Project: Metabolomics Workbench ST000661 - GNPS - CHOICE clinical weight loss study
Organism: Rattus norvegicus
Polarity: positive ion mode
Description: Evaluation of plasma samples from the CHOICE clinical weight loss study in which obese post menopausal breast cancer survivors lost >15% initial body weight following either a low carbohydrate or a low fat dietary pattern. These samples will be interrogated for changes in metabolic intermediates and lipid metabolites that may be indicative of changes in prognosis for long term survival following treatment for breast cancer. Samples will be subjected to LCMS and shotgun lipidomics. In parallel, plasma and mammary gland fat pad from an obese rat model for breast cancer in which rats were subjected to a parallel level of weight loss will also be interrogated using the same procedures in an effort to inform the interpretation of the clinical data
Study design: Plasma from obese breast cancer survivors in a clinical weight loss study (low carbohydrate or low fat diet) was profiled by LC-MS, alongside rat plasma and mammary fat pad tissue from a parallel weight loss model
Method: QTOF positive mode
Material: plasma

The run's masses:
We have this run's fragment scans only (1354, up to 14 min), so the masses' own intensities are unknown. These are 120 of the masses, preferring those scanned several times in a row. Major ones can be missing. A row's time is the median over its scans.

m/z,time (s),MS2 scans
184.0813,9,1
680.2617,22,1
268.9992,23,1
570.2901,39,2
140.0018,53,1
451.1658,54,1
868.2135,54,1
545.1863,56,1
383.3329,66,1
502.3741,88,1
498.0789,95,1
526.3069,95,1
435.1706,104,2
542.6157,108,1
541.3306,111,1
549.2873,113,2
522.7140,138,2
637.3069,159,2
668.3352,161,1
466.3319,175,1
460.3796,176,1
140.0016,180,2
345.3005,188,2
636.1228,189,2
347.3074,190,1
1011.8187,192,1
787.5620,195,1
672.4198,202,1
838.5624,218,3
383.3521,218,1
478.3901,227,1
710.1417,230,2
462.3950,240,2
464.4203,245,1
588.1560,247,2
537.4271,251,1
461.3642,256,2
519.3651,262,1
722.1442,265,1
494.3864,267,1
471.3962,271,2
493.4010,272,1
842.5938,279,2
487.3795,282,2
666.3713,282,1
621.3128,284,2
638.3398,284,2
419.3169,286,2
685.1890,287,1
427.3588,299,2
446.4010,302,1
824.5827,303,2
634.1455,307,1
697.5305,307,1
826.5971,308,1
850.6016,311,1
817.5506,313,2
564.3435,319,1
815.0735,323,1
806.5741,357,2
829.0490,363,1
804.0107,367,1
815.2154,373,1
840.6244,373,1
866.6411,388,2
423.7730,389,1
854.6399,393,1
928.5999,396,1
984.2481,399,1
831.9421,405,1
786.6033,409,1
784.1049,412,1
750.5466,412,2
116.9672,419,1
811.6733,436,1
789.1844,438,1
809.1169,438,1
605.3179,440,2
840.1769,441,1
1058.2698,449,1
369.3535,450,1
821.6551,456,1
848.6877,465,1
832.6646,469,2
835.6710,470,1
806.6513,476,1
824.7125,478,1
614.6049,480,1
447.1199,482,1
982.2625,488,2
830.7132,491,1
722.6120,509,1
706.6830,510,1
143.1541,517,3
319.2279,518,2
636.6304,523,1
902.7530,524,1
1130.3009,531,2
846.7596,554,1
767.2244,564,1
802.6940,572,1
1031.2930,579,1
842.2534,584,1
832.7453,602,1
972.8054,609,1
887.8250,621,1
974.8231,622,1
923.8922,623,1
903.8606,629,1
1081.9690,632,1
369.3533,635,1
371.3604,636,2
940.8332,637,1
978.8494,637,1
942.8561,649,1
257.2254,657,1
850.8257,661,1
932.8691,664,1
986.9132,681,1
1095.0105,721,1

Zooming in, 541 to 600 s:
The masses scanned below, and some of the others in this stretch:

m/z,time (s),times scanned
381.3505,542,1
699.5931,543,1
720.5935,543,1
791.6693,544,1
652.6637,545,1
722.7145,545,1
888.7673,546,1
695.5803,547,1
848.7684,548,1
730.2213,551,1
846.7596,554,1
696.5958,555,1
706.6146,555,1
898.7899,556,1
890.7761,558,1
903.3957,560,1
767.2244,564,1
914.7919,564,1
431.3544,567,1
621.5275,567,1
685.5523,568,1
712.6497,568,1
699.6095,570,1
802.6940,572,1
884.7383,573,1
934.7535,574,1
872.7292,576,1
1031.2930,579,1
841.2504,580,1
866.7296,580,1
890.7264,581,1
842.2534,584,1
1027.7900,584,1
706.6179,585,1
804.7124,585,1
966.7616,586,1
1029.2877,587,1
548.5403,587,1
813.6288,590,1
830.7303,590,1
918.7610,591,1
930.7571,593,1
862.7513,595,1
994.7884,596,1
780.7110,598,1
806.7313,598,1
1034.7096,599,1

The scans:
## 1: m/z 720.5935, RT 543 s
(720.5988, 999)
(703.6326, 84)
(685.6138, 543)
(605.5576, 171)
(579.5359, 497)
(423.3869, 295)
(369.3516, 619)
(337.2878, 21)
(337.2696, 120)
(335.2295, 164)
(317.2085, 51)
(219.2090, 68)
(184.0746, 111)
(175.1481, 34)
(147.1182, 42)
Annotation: Ion formula C47H78NO4+; adduct and structure open. Likely class: Steroids and steroid derivatives.
Peak assignments: 720.5988: C47H78NO4+ precursor; 605.5576: C42H71NO+•; 579.5359: C37H71O4+; 369.3516: C27H45+; 175.1481: C13H19+; 147.1182: C11H15+

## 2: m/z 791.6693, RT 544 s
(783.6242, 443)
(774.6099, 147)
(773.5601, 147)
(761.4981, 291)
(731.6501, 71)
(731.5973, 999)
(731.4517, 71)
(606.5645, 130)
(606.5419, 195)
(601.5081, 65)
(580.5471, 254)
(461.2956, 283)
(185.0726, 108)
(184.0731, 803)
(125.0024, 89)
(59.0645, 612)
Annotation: Likely the lipid PC O-36:1 (C44H88NO7P, [M+NH4]+).
Peak assignments: 731.5973: C42H84O7P+; 606.5645: C35H77NO4P+; 184.0731: C5H15NO4P+

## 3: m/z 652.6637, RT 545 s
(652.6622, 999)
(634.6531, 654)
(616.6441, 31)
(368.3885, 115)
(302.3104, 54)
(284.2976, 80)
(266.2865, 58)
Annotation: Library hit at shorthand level: Cer 42:0;O2 | C42H85NO3 | [M+H]+. Class: ceramide.
Peak assignments: 652.6622: C42H86NO3+ precursor; 634.6531: C42H84NO2+; 616.6441: C42H82NO+; 368.3885: C24H50NO+; 284.2976: C18H38NO+; 266.2865: C18H36N+

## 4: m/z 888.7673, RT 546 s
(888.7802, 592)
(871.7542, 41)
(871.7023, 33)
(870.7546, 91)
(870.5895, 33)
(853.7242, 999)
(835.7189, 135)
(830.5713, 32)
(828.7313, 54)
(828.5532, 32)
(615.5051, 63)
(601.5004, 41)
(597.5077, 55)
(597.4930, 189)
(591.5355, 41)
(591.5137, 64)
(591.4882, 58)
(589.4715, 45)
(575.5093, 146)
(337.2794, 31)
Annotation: Likely formula C55H98O7 ([M+NH4]+, ion C55H102NO7+). Likely class: Glycerolipids.
Peak assignments: 870.7546: C55H100NO6+; 853.7242: C55H97O6+; 835.7189: C55H95O5+; 597.5077: C36H69O6+; 591.5355: C38H71O4+

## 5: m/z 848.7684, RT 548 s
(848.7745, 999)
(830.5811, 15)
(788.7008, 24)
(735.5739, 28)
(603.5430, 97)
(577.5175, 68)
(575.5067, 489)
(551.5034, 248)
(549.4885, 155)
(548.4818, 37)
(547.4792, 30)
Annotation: Likely formula C53H98O6 ([M+NH4]+, ion C53H102NO6+). Likely class: Glycerolipids.
Peak assignments: 848.7745: C53H102NO6+ precursor; 577.5175: C37H69O4+; 575.5067: C37H67O4+; 551.5034: C35H67O4+; 549.4885: C35H65O4+

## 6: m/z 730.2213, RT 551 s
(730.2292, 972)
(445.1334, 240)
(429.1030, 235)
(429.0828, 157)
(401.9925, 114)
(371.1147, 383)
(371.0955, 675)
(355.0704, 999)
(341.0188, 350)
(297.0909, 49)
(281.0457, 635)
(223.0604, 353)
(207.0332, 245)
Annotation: Likely siloxane background ion.

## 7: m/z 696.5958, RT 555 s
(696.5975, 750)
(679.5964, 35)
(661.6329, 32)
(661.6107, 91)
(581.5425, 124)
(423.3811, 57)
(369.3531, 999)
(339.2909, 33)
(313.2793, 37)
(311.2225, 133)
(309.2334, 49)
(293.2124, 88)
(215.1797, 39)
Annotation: Likely formula C45H74O4 ([M+NH4]+, ion C45H78NO4+). Likely class: Steroids and steroid derivatives.
Peak assignments: 696.5975: C45H78NO4+ precursor; 369.3531: C27H45+; 311.2225: C18H31O4+; 293.2124: C18H29O3+

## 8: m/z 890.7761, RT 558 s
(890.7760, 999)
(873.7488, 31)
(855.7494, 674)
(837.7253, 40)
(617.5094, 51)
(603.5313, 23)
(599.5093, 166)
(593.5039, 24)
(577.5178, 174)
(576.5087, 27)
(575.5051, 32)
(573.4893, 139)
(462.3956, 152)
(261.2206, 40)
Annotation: Ion formula C55H104NO7+; adduct and structure open. Likely class: Glycerolipids.
Peak assignments: 890.7760: C55H104NO7+ precursor; 855.7494: C55H99O6+; 577.5178: C37H69O4+; 575.5051: C37H67O4+; 573.4893: C37H65O4+; 462.3956: C29H52NO3+; 261.2206: C18H29O+

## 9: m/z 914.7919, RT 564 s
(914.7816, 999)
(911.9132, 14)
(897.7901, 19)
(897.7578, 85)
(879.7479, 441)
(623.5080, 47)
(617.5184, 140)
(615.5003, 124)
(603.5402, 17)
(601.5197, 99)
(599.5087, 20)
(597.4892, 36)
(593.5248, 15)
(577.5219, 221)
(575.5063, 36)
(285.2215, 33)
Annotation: Best ion formula, uncertain: C57H104NO7+.
Peak assignments: 914.7816: C57H104NO7+ precursor; 897.7578: C57H101O7+; 879.7479: C57H99O6+; 617.5184: C39H69O5+; 615.5003: C39H67O5+; 601.5197: C39H69O4+; 599.5087: C39H67O4+; 597.4892: C39H65O4+; 577.5219: C37H69O4+; 575.5063: C37H67O4+; 285.2215: C20H29O+

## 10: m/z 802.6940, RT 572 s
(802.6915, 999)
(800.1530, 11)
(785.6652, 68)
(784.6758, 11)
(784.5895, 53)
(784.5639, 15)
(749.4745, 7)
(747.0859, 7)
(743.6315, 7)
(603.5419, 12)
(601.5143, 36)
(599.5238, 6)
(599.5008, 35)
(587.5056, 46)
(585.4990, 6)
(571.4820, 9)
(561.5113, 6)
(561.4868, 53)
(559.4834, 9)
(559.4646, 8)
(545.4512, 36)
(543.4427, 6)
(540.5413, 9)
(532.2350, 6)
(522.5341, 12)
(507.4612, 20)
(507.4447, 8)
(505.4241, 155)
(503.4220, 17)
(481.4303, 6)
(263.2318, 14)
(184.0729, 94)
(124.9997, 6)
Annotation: triacylglycerol; TG 47:4; C50H88O6; [M+NH4]+.
Peak assignments: 802.6915: C50H92NO6+ precursor; 785.6652: C50H89O6+; 599.5008: C39H67O4+; 587.5056: C38H67O4+; 561.4868: C36H65O4+; 507.4447: C32H59O4+; 505.4241: C32H57O4+

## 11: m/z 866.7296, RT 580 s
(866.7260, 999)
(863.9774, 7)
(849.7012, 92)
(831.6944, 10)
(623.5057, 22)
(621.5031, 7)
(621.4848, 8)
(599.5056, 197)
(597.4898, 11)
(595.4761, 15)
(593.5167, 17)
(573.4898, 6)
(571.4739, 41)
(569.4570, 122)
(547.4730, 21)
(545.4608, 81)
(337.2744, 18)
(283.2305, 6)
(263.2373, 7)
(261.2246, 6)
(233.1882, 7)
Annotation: Ion formula C55H96NO6+; adduct and structure open. Likely class: Glycerolipids.
Peak assignments: 866.7260: C55H96NO6+ precursor; 849.7012: C55H93O6+; 831.6944: C55H91O5+; 623.5057: C41H67O4+; 621.4848: C41H65O4+; 599.5056: C39H67O4+; 597.4898: C39H65O4+; 595.4761: C39H63O4+; 593.5167: C37H69O5+; 571.4739: C37H63O4+; 569.4570: C37H61O4+; 547.4730: C35H63O4+; 337.2744: C21H37O3+

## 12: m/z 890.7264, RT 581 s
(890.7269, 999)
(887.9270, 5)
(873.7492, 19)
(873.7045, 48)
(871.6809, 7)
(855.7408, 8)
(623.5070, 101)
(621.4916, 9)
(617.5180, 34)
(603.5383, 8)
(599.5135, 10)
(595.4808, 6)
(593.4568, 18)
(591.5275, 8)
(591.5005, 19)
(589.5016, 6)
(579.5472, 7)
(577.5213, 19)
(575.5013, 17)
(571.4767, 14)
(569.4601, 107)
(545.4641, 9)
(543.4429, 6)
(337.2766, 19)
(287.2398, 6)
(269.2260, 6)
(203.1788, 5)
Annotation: Level 3: TG 54:9 | C57H92O6 | [M+NH4]+. Only the total of carbons and double bonds is known.
Peak assignments: 890.7269: C57H96NO6+ precursor; 873.7045: C57H93O6+; 623.5070: C41H67O4+; 621.4916: C41H65O4+; 617.5180: C39H69O5+; 603.5383: C39H71O4+; 593.4568: C39H61O4+; 591.5005: C37H67O5+; 589.5016: C41H65O2+; 577.5213: C37H69O4+; 575.5013: C37H67O4+; 569.4601: C37H61O4+; 543.4429: C35H59O4+; 337.2766: C21H37O3+; 287.2398: C20H31O+; 269.2260: C20H29+; 203.1788: C15H23+

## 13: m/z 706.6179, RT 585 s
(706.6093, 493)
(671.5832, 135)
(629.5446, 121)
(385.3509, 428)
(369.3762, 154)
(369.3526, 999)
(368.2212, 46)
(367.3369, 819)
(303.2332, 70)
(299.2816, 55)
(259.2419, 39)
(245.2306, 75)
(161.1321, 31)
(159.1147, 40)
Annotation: Lipid CE 20:4;O (C47H76O3, [M+NH4]+); chains and positions are not fixed.
Peak assignments: 706.6093: C47H80NO3+ precursor; 369.3762: C24H49O2+; 369.3526: C27H45+; 368.2212: C23H30NO3+; 367.3369: C27H43+; 303.2332: C20H31O2+

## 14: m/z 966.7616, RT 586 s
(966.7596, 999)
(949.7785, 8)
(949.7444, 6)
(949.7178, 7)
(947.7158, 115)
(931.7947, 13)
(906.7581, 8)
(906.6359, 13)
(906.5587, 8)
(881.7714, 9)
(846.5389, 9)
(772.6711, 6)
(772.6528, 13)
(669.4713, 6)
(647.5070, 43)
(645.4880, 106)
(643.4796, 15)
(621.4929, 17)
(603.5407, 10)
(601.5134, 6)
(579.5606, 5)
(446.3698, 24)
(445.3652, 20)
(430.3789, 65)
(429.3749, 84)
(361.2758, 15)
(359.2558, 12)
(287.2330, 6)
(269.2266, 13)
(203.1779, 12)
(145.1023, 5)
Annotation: Lipid: TG 60:13 (C63H96O6, [M+NH4]+). Sum composition; the individual chains are not resolved.
Peak assignments: 966.7596: C63H100NO6+ precursor; 772.6528: C56H84O+•; 647.5070: C43H67O4+; 645.4880: C43H65O4+; 643.4796: C39H65NO6+•; 430.3789: C29H50O2+•; 429.3749: C29H49O2+; 361.2758: C23H37O3+; 269.2266: C20H29+; 145.1023: C11H13+

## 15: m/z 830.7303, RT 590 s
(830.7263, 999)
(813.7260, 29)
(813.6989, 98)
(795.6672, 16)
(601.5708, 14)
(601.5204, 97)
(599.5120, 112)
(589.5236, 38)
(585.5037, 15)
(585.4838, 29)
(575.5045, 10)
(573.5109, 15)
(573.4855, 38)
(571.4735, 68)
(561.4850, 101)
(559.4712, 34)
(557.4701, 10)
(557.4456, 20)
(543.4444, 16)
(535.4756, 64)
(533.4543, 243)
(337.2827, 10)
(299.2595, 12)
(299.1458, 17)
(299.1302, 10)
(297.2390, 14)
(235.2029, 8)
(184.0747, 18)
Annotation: Ion formula C52H96NO6+; adduct and structure open. Likely class: Glycerolipids.
Peak assignments: 830.7263: C52H96NO6+ precursor; 813.7260: C52H95NO5+•; 813.6989: C52H93O6+; 601.5204: C39H69O4+; 589.5236: C38H69O4+; 575.5045: C37H67O4+; 573.5109: C34H69O6+; 573.4855: C37H65O4+; 571.4735: C37H63O4+; 559.4712: C36H63O4+; 543.4444: C35H59O4+; 535.4756: C34H63O4+; 533.4543: C34H61O4+; 299.2595: C18H35O3+

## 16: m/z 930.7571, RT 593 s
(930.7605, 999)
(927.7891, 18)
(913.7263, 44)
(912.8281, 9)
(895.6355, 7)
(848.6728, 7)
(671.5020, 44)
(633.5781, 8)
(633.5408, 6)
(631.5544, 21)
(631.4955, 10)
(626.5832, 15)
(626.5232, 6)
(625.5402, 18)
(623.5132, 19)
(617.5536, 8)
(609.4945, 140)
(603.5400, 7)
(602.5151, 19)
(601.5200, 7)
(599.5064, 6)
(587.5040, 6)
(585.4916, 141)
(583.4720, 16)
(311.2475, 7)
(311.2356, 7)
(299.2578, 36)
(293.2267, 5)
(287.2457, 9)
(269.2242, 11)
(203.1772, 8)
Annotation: Ion formula C60H100NO6+; adduct and structure open. Likely class: Glycerolipids.
Peak assignments: 930.7605: C60H100NO6+ precursor; 913.7263: C60H97O6+; 848.6728: C54H90NO6+; 671.5020: C45H67O4+; 631.5544: C40H73NO4+•; 631.4955: C39H67O6+; 623.5132: C37H69NO6+•; 617.5536: C40H73O4+; 602.5151: C38H68NO4+; 601.5200: C39H69O4+; 587.5040: C38H67O4+; 585.4916: C38H65O4+; 583.4720: C38H63O4+; 311.2356: C22H31O+; 299.2578: C18H35O3+

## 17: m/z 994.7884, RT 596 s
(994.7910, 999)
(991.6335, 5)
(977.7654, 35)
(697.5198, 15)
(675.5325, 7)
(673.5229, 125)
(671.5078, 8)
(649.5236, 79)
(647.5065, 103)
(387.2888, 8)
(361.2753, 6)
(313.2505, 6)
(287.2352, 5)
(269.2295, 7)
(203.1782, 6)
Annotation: Ion formula C65H104NO6+; adduct and structure open. Likely class: Glycerolipids.
Peak assignments: 994.7910: C65H104NO6+ precursor; 977.7654: C65H101O6+; 697.5198: C47H69O4+; 675.5325: C45H71O4+; 673.5229: C45H69O4+; 671.5078: C45H67O4+; 647.5065: C43H67O4+; 387.2888: C25H39O3+; 361.2753: C23H37O3+

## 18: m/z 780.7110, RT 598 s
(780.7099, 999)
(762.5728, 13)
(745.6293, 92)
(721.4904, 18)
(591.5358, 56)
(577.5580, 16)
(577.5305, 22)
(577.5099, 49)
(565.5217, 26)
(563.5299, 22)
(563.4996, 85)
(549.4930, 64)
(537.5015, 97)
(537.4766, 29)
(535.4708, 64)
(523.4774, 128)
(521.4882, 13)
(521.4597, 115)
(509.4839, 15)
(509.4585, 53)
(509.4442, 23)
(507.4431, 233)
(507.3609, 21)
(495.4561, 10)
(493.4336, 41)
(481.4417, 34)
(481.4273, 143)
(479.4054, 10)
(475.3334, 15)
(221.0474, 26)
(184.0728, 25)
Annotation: Ion formula C48H94NO6+; adduct and structure open. Likely class: Glycerolipids.
Peak assignments: 780.7099: C48H94NO6+ precursor; 591.5358: C38H71O4+; 577.5580: C38H73O3+; 577.5099: C36H67NO4+•; 565.5217: C36H69O4+; 549.4930: C35H65O4+; 535.4708: C34H63O4+; 523.4774: C33H63O4+; 521.4597: C33H61O4+; 509.4585: C32H61O4+; 507.4431: C32H59O4+; 481.4273: C30H57O4+

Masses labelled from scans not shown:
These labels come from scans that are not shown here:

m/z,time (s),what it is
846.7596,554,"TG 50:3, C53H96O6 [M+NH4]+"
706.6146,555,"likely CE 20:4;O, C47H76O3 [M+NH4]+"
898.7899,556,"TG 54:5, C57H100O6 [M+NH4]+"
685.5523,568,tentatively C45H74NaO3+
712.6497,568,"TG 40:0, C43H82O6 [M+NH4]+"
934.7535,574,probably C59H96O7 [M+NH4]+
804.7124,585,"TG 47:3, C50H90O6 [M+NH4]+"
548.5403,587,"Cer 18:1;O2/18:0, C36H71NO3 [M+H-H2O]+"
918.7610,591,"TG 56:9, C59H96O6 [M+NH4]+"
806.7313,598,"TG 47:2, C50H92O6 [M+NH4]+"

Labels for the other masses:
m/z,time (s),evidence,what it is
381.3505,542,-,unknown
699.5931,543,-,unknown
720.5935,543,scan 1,C47H78NO4+
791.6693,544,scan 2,"likely PC O-36:1, C44H88NO7P [M+NH4]+"
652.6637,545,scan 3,"putatively Cer 42:0;O2, C42H85NO3 [M+H]+"
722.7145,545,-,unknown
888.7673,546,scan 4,probably C55H98O7 [M+NH4]+
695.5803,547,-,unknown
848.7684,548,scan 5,probably C53H98O6 [M+NH4]+
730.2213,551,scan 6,probably a siloxane background ion
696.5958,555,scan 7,probably C45H74O4 [M+NH4]+
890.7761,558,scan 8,C55H104NO7+
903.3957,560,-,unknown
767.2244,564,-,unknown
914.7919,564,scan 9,tentatively C57H104NO7+
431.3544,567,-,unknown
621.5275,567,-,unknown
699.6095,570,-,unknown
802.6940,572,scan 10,"TG 47:4, C50H88O6 [M+NH4]+"
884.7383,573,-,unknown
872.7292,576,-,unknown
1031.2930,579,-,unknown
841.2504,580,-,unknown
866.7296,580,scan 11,C55H96NO6+
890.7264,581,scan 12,"TG 54:9, C57H92O6 [M+NH4]+"
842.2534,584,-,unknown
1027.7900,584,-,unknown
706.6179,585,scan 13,"CE 20:4;O, C47H76O3 [M+NH4]+"
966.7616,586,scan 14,"TG 60:13, C63H96O6 [M+NH4]+"
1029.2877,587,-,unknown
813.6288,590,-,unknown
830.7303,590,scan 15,C52H96NO6+
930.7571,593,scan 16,C60H100NO6+
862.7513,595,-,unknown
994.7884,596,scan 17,C65H104NO6+
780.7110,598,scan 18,C48H94NO6+
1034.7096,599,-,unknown